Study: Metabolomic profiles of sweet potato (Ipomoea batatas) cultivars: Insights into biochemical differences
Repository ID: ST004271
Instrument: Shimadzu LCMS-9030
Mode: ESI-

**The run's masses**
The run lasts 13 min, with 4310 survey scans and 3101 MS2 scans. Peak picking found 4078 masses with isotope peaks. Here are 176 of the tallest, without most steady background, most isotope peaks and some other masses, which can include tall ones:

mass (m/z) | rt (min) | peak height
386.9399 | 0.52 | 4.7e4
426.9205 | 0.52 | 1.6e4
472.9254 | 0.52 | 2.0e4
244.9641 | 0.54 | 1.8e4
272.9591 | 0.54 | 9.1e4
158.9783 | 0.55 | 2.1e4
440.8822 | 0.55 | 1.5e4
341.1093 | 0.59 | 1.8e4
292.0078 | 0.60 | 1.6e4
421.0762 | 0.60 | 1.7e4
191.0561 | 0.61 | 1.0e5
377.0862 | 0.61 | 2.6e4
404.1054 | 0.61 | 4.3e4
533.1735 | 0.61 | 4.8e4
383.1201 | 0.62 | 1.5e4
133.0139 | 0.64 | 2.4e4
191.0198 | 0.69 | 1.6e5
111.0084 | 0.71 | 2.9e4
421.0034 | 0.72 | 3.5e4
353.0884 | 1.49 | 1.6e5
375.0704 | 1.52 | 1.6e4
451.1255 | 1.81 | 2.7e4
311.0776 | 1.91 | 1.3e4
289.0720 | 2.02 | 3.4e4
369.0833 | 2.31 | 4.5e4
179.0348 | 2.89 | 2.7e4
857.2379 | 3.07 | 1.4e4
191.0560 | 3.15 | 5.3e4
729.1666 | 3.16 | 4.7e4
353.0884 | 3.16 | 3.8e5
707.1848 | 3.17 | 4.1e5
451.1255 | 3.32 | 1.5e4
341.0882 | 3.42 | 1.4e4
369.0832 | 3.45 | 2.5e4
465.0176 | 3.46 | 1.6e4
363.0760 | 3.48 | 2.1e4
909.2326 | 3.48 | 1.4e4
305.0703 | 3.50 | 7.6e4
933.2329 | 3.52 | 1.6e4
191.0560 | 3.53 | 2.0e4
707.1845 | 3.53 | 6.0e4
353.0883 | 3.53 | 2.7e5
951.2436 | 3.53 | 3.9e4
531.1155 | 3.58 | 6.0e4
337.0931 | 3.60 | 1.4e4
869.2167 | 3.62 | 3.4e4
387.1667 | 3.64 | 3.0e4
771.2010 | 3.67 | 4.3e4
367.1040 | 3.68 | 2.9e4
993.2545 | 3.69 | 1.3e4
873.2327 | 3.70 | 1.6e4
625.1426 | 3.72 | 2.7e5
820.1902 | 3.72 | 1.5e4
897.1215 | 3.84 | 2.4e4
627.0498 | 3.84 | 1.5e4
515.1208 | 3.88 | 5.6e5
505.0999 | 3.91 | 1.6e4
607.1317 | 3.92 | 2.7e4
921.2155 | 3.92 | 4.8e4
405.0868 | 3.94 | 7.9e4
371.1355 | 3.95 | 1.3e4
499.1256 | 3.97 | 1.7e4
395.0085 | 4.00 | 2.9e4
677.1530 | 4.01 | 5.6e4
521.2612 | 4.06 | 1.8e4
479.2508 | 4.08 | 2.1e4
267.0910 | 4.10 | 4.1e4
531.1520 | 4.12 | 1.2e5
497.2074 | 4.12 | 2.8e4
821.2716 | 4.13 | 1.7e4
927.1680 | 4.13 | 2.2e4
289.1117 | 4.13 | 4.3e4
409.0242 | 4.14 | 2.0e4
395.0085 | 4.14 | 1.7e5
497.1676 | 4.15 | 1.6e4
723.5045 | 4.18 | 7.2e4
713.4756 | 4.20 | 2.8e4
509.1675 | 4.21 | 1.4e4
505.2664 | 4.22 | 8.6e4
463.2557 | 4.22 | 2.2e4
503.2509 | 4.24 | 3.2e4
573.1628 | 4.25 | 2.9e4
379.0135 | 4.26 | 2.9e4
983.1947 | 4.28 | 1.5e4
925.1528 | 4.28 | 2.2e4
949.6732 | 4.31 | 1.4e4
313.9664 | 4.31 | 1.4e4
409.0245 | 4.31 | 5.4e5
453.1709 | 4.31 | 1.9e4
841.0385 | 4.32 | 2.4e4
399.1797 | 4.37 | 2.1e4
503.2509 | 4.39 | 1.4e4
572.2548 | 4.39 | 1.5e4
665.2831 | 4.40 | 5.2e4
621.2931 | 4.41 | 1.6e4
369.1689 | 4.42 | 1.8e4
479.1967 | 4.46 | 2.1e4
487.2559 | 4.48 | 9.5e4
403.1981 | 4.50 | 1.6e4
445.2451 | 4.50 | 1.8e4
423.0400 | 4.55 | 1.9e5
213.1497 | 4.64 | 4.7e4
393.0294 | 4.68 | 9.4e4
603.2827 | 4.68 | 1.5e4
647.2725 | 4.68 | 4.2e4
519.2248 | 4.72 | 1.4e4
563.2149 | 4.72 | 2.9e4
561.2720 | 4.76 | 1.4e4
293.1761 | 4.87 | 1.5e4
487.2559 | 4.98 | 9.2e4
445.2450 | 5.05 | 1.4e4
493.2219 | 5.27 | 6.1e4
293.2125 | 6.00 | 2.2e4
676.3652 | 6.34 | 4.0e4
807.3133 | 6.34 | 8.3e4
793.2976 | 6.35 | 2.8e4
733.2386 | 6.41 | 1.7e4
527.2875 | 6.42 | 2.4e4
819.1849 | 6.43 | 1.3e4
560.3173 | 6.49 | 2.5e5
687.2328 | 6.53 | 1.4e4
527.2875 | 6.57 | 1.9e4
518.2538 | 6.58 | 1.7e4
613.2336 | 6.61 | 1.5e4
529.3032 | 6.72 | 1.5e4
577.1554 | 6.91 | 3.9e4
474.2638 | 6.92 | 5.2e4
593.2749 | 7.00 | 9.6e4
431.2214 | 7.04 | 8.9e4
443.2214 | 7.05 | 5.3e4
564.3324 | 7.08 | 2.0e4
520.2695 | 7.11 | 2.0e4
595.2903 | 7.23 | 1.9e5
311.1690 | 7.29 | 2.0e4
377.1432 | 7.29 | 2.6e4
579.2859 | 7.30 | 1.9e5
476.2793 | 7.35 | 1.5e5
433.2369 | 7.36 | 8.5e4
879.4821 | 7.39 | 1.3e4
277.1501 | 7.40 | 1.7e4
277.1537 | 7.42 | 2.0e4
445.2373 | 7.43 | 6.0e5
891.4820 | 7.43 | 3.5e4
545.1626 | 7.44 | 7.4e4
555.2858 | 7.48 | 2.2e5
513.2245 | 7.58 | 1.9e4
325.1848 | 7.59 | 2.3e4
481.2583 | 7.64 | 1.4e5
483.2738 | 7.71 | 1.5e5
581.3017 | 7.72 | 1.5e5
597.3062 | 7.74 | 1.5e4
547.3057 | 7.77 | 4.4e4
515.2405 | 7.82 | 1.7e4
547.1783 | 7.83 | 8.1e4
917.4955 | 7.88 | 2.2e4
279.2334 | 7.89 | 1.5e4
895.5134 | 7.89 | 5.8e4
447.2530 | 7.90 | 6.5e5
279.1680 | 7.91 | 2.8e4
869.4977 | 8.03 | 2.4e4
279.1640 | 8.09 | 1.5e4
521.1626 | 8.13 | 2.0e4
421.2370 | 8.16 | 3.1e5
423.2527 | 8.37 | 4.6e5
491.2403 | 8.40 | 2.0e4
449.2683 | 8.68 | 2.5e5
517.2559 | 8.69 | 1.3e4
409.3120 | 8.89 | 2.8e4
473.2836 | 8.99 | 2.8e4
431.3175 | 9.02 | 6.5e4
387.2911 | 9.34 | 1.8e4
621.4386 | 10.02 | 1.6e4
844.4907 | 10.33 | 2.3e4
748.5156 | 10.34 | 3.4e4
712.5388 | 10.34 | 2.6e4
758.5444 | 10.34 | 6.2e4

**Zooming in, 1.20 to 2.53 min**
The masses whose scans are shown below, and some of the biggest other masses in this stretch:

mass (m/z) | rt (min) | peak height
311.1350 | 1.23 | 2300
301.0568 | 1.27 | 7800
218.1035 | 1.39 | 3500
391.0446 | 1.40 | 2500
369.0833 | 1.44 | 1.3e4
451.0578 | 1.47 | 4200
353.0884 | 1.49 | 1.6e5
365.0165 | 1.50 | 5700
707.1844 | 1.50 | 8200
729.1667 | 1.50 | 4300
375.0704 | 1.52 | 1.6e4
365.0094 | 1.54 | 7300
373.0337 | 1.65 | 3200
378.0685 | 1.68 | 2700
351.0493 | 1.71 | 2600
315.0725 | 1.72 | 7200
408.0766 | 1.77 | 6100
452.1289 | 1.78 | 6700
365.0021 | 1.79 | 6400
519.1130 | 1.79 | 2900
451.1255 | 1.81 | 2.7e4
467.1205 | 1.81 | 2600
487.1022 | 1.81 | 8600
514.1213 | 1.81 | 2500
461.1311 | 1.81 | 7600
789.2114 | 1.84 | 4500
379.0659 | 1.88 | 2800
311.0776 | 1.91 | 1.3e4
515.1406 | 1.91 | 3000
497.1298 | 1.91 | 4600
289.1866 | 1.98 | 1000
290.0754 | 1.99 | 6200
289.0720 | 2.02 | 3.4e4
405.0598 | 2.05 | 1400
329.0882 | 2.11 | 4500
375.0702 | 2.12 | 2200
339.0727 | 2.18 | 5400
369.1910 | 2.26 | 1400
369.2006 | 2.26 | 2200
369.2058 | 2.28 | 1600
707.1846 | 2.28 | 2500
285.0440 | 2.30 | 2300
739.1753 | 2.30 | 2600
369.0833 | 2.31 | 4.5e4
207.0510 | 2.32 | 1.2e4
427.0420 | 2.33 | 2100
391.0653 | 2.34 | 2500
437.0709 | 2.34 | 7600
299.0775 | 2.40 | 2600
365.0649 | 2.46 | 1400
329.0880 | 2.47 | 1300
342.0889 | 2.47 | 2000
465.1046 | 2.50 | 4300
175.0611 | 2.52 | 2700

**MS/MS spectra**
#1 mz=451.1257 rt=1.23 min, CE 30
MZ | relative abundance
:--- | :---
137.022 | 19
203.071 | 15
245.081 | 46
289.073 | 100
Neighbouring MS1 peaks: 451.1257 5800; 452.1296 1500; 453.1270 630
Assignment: Composition C21H23O11-; not identified further. This scan alone may not settle the call.

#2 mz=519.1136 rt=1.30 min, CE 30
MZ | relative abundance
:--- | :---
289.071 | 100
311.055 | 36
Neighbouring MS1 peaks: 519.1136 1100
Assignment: Elutes with scan 1, and together they fit one molecule, C21H24O11, as [M-H]- there and [M-H+HCOONa]- here. Tentatively Catechin 7-O-glucopyranoside, OCC1OC(Oc2cc(O)c3c(c2)OC(c2ccc(O)c(O)c2)C(O)C3)C(O)C(O)C1O or a related isomer (C21H24O11, [M-H+HCOONa]-). This ion alone may not settle the call.
Peak formulas, by exact mass:
- 289.071: C15H13O6-
- 311.055: C17H11O6-

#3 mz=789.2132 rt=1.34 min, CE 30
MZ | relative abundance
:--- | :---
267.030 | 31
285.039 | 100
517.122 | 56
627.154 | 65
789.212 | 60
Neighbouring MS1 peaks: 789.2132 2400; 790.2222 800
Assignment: Composition C33H41O22-; not identified further. This scan alone may not settle the call.

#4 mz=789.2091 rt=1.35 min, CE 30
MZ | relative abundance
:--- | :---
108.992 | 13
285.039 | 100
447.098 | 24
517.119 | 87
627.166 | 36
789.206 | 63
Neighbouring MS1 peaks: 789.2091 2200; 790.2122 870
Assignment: Composition C33H41O22-; not identified further. This scan alone may not settle the call.

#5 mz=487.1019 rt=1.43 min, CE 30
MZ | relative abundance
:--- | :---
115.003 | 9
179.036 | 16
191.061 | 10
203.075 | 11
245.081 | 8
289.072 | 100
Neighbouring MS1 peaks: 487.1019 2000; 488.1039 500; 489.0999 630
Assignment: Appears at about the same time as scan 2, and together they fit one molecule, C21H24O11, as [M-H+HCOONa]- there and [M+Cl]- here. Tentatively Catechin 7-O-glucopyranoside, OCC1OC(Oc2cc(O)c3c(c2)OC(c2ccc(O)c(O)c2)C(O)C3)C(O)C(O)C1O or a related isomer (C21H24O11, [M+Cl]-). Class: Flavonoids. This ion alone may not settle the call.
Peak formulas, by exact mass:
- 115.003: C4H3O4-
- 245.081: C14H13O4-
- 289.072: C15H13O6-

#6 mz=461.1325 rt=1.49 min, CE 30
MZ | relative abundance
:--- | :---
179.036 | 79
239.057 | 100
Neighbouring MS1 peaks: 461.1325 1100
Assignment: Ion formula probably C19H25O13-. This scan alone may not settle the call.

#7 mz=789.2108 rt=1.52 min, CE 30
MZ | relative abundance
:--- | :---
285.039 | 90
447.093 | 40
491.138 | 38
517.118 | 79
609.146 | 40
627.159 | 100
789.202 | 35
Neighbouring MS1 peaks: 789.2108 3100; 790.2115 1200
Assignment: C33H41O22-; most likely C33H42O22 as [M-H]-. No structure assigned.
Peak formulas, by exact mass:
- 285.039: C15H9O6-
- 447.093: C21H19O11-
- 491.138: C20H27O14-
- 517.118: C21H25O15-
- 609.146: C27H29O16-
- 789.202: precursor

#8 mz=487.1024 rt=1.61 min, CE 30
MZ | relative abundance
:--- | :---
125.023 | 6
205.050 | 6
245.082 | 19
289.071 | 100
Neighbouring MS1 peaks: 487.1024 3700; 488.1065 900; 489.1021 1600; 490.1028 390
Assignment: This mass peaks at the same time as that of scan 2, and the two masses fit one molecule, C21H24O11, as [M-H+HCOONa]- there and [M+Cl]- here. The ion is then C21H24ClO11-.
Peak formulas, by exact mass:
- 205.050: C11H9O4-
- 245.082: C14H13O4-
- 289.071: C15H13O6-

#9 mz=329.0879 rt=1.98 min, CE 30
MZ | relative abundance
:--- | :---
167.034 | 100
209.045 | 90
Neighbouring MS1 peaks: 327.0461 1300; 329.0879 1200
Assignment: C14H17O9-; most likely C14H18O9 as [M-H]-. No structure assigned.
Peak formulas, by exact mass:
- 167.034: C8H7O4-
- 209.045: C10H9O5-
Structure candidates for C14H18O9 [M-H]-, most likely first:
- 7% Eucalmainoside C, Cc1c(O)cc(O)c(C=O)c1OC1OC(CO)C(O)C(O)C1O
- 5% Myrciaphenone A, CC(=O)c1c(O)cc(O)cc1OC1OC(CO)C(O)C(O)C1O
- 88% something else

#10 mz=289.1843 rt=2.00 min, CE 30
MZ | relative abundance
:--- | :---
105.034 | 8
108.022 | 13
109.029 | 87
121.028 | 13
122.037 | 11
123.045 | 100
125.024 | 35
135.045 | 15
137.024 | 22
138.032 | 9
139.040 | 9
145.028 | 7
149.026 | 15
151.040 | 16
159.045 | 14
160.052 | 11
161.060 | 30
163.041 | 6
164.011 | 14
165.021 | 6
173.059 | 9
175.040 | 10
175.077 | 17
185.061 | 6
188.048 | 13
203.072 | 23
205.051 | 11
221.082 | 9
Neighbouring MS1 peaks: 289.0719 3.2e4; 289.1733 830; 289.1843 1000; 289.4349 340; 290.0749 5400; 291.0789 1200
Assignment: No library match. Candidate ion formulas, none certain: C15H29O3S-, score 0.65. Top candidate: [M-H]- of C15H30O3S. If C15H29O3S-: assigned product ions: 123.045 C7H7O2-, 109.029 C6H5O2-, 105.034 C7H5O-. The spectrum may be mixed.

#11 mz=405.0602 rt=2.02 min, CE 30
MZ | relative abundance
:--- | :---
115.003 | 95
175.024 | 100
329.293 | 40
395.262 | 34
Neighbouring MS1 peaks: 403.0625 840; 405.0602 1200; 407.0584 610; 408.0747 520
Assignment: Ion formula probably C16H18ClO10-. This ion alone may not settle the call.

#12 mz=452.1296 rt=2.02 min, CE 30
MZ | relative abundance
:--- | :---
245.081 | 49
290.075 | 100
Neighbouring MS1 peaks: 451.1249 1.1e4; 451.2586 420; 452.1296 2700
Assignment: Composition C21H23O11-; not identified further. What was isolated is the M+1 isotope of that ion.

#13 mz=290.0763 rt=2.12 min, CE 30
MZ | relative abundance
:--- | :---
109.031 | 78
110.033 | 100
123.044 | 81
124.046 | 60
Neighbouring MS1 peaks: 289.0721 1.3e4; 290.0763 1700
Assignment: Composition C15H13O6-; not identified further. What was isolated is the M+1 isotope of that ion.

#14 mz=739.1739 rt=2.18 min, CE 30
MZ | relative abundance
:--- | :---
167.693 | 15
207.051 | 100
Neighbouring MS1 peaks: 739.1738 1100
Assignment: C32H35O20-; most likely C16H18O10 as [2M-H]-. No structure assigned. This ion alone may not settle the call.
Peak formulas, by exact mass:
- 207.051: C7H11O7-

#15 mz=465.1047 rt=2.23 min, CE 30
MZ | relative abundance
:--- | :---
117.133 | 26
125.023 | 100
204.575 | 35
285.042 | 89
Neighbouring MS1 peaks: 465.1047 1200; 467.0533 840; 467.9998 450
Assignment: Composition C21H21O12-; not identified further. This scan alone may not settle the call.

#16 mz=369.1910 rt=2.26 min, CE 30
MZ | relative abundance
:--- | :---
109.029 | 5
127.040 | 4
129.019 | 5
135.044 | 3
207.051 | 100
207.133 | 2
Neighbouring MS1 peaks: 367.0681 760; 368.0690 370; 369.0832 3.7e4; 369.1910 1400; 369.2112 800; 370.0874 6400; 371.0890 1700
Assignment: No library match. Formula: undetermined. Small ions: 129.019 C5H5O4-, 109.029 C6H5O2-. The spectrum may be mixed.

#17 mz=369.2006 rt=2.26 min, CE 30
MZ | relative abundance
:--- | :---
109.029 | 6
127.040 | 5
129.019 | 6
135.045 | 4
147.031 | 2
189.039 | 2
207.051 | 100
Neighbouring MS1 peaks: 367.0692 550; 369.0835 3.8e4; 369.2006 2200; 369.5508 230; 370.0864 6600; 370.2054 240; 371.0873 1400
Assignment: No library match. Formula: undetermined. Small ions: 129.019 C5H5O4-, 109.029 C6H5O2-. The spectrum may be mixed.

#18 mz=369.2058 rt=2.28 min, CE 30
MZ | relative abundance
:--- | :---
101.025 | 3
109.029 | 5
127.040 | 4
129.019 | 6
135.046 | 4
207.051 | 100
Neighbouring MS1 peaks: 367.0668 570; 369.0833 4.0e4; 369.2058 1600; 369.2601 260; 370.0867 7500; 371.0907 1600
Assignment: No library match. Candidate ion formulas, none certain: C16H34O7P-, score 0.84. Top candidate: [M-H]- of C16H35O7P. If C16H34O7P-: peaks explained: 129.019 C5H5O4-, 127.040 C6H7O3-, 109.029 C6H5O2-. The spectrum may be mixed.

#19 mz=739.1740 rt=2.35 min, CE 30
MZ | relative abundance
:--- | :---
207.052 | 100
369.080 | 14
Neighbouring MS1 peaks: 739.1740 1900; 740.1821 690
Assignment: C32H35O20-; most likely C16H18O10 as [2M-H]-. No structure assigned. This ion alone may not settle the call.
Peak formulas, by exact mass:
- 207.052: C7H11O7-

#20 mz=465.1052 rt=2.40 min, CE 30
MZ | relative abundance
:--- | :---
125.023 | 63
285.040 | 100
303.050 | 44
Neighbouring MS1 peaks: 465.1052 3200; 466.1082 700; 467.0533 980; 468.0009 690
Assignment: C21H21O12-; most likely C21H22O12 as [M-H]-. No structure assigned. Class: Flavonoids.
Peak formulas, by exact mass:
- 285.040: C15H9O6-
- 303.050: C15H11O7-

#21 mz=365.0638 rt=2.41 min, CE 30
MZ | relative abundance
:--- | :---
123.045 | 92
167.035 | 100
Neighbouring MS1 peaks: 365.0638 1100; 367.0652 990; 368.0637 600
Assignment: Ion formula probably C14H18ClO9-. This ion alone may not settle the call.
Peak formulas, by exact mass:
- 123.045: C7H7O2-
- 167.035: C8H7O4-

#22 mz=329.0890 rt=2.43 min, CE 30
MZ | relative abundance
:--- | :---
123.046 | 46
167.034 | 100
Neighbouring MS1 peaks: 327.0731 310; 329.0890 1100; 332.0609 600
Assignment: C14H17O9-; most likely C14H18O9 as [M-H]-. No structure assigned.
Peak formulas, by exact mass:
- 167.034: C8H7O4-
Structure candidates for C14H18O9 [M-H]-, most likely first:
- 16% Myrciaphenone A, CC(=O)c1c(O)cc(O)cc1OC1OC(CO)C(O)C(O)C1O
- 5% Phloracetophenone 4'-O-glucoside, CC(=O)c1c(O)cc(OC2OC(CO)C(O)C(O)C2O)cc1O
- 79% something else

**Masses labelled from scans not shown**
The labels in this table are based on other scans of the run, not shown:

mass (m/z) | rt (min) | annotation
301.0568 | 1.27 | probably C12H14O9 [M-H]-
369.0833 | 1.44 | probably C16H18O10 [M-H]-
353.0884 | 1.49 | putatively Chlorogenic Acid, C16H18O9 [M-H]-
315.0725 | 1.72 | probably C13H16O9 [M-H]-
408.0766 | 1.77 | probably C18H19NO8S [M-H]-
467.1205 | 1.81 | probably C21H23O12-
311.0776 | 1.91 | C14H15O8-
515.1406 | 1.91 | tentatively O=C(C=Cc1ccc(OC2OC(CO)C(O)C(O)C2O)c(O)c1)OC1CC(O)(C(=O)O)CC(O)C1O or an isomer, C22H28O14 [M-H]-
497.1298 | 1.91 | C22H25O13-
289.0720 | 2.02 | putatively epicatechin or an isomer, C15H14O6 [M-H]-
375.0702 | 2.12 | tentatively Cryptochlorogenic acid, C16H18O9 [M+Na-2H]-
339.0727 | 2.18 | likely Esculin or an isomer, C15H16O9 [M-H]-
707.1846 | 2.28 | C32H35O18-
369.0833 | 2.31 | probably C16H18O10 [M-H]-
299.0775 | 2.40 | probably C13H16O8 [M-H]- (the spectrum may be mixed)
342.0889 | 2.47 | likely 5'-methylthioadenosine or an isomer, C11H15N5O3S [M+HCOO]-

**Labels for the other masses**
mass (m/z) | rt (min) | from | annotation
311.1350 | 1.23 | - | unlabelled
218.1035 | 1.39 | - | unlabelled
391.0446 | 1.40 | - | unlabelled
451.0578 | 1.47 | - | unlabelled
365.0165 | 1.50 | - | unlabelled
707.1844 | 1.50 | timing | probably [2M-H]- of the molecule that gives 353.0884 (putatively Chlorogenic Acid)
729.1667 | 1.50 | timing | probably [2M+Na-2H]- of the molecule that gives 353.0884 (putatively Chlorogenic Acid)
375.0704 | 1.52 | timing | probably [M+Na-2H]- of the molecule that gives 353.0884 (putatively Chlorogenic Acid)
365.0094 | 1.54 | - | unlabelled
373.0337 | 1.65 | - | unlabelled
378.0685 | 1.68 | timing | probably [M+NO3]- of the molecule that gives 315.0725 (C13H16O9)
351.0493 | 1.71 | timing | probably [M+Cl]- of the molecule that gives 315.0725 (C13H16O9)
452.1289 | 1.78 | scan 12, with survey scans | probably an isotope peak of 451.1255
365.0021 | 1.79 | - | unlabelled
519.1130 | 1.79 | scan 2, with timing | probably [M-H+HCOONa]- of the molecule that gives 487.1022 (tentatively Catechin 7-O-glucopyranoside or an isomer)
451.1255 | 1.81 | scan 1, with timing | probably [M-H]- of the molecule that gives 487.1022 (tentatively Catechin 7-O-glucopyranoside or an isomer)
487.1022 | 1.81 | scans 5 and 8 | tentatively Catechin 7-O-glucopyranoside or an isomer, C21H24O11 [M+Cl]-
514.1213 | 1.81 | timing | probably [M+NO3]- of the molecule that gives 487.1022 (tentatively Catechin 7-O-glucopyranoside or an isomer)
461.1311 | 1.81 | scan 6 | tentatively C19H25O13-
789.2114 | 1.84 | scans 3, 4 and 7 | probably C33H42O22 [M-H]-
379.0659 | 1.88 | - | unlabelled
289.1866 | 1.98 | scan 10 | unlabelled
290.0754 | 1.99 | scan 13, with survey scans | probably an isotope peak of 289.0720
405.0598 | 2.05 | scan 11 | tentatively C16H18ClO10-
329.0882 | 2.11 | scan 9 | probably C14H18O9 [M-H]-
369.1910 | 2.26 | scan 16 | unlabelled
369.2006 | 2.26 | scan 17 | unlabelled
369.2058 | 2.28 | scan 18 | unlabelled
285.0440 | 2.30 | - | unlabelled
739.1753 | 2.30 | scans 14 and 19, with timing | probably [2M-H]- of the molecule that gives 369.0833 (C16H18O10)
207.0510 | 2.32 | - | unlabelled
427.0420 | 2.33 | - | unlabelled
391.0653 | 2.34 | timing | probably [M+Na-2H]- of the molecule that gives 369.0833 (C16H18O10)
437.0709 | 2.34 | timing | probably [M-H+HCOONa]- of the molecule that gives 369.0833 (C16H18O10)
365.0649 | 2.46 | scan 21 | tentatively C14H18ClO9-
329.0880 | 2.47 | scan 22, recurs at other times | probably C14H18O9 [M-H]- (perhaps background, or a peak's tail)
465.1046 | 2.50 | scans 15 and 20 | probably C21H22O12 [M-H]-
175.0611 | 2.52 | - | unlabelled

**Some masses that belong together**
- At 1.49 min, 4 masses probably come from one molecule, putatively Chlorogenic Acid (C16H18O9): 353.0884 [M-H]-, 375.0704 [M+Na-2H]-, 707.1844 [2M-H]- and 729.1667 [2M+Na-2H]-.
- At 1.72 min, 3 masses probably come from one molecule, C13H16O9: 315.0725 [M-H]-, 351.0493 [M+Cl]- and 378.0685 [M+NO3]-.
- At 1.81 min, 4 masses probably come from one molecule, tentatively Catechin 7-O-glucopyranoside or an isomer (C21H24O11): 487.1022 [M+Cl]-, 451.1255 [M-H]-, 514.1213 [M+NO3]- and 519.1130 [M-H+HCOONa]-.
- At 2.31 min, 4 masses probably come from one molecule, C16H18O10: 369.0833 [M-H]-, 391.0653 [M+Na-2H]-, 437.0709 [M-H+HCOONa]- and 739.1753 [2M-H]-.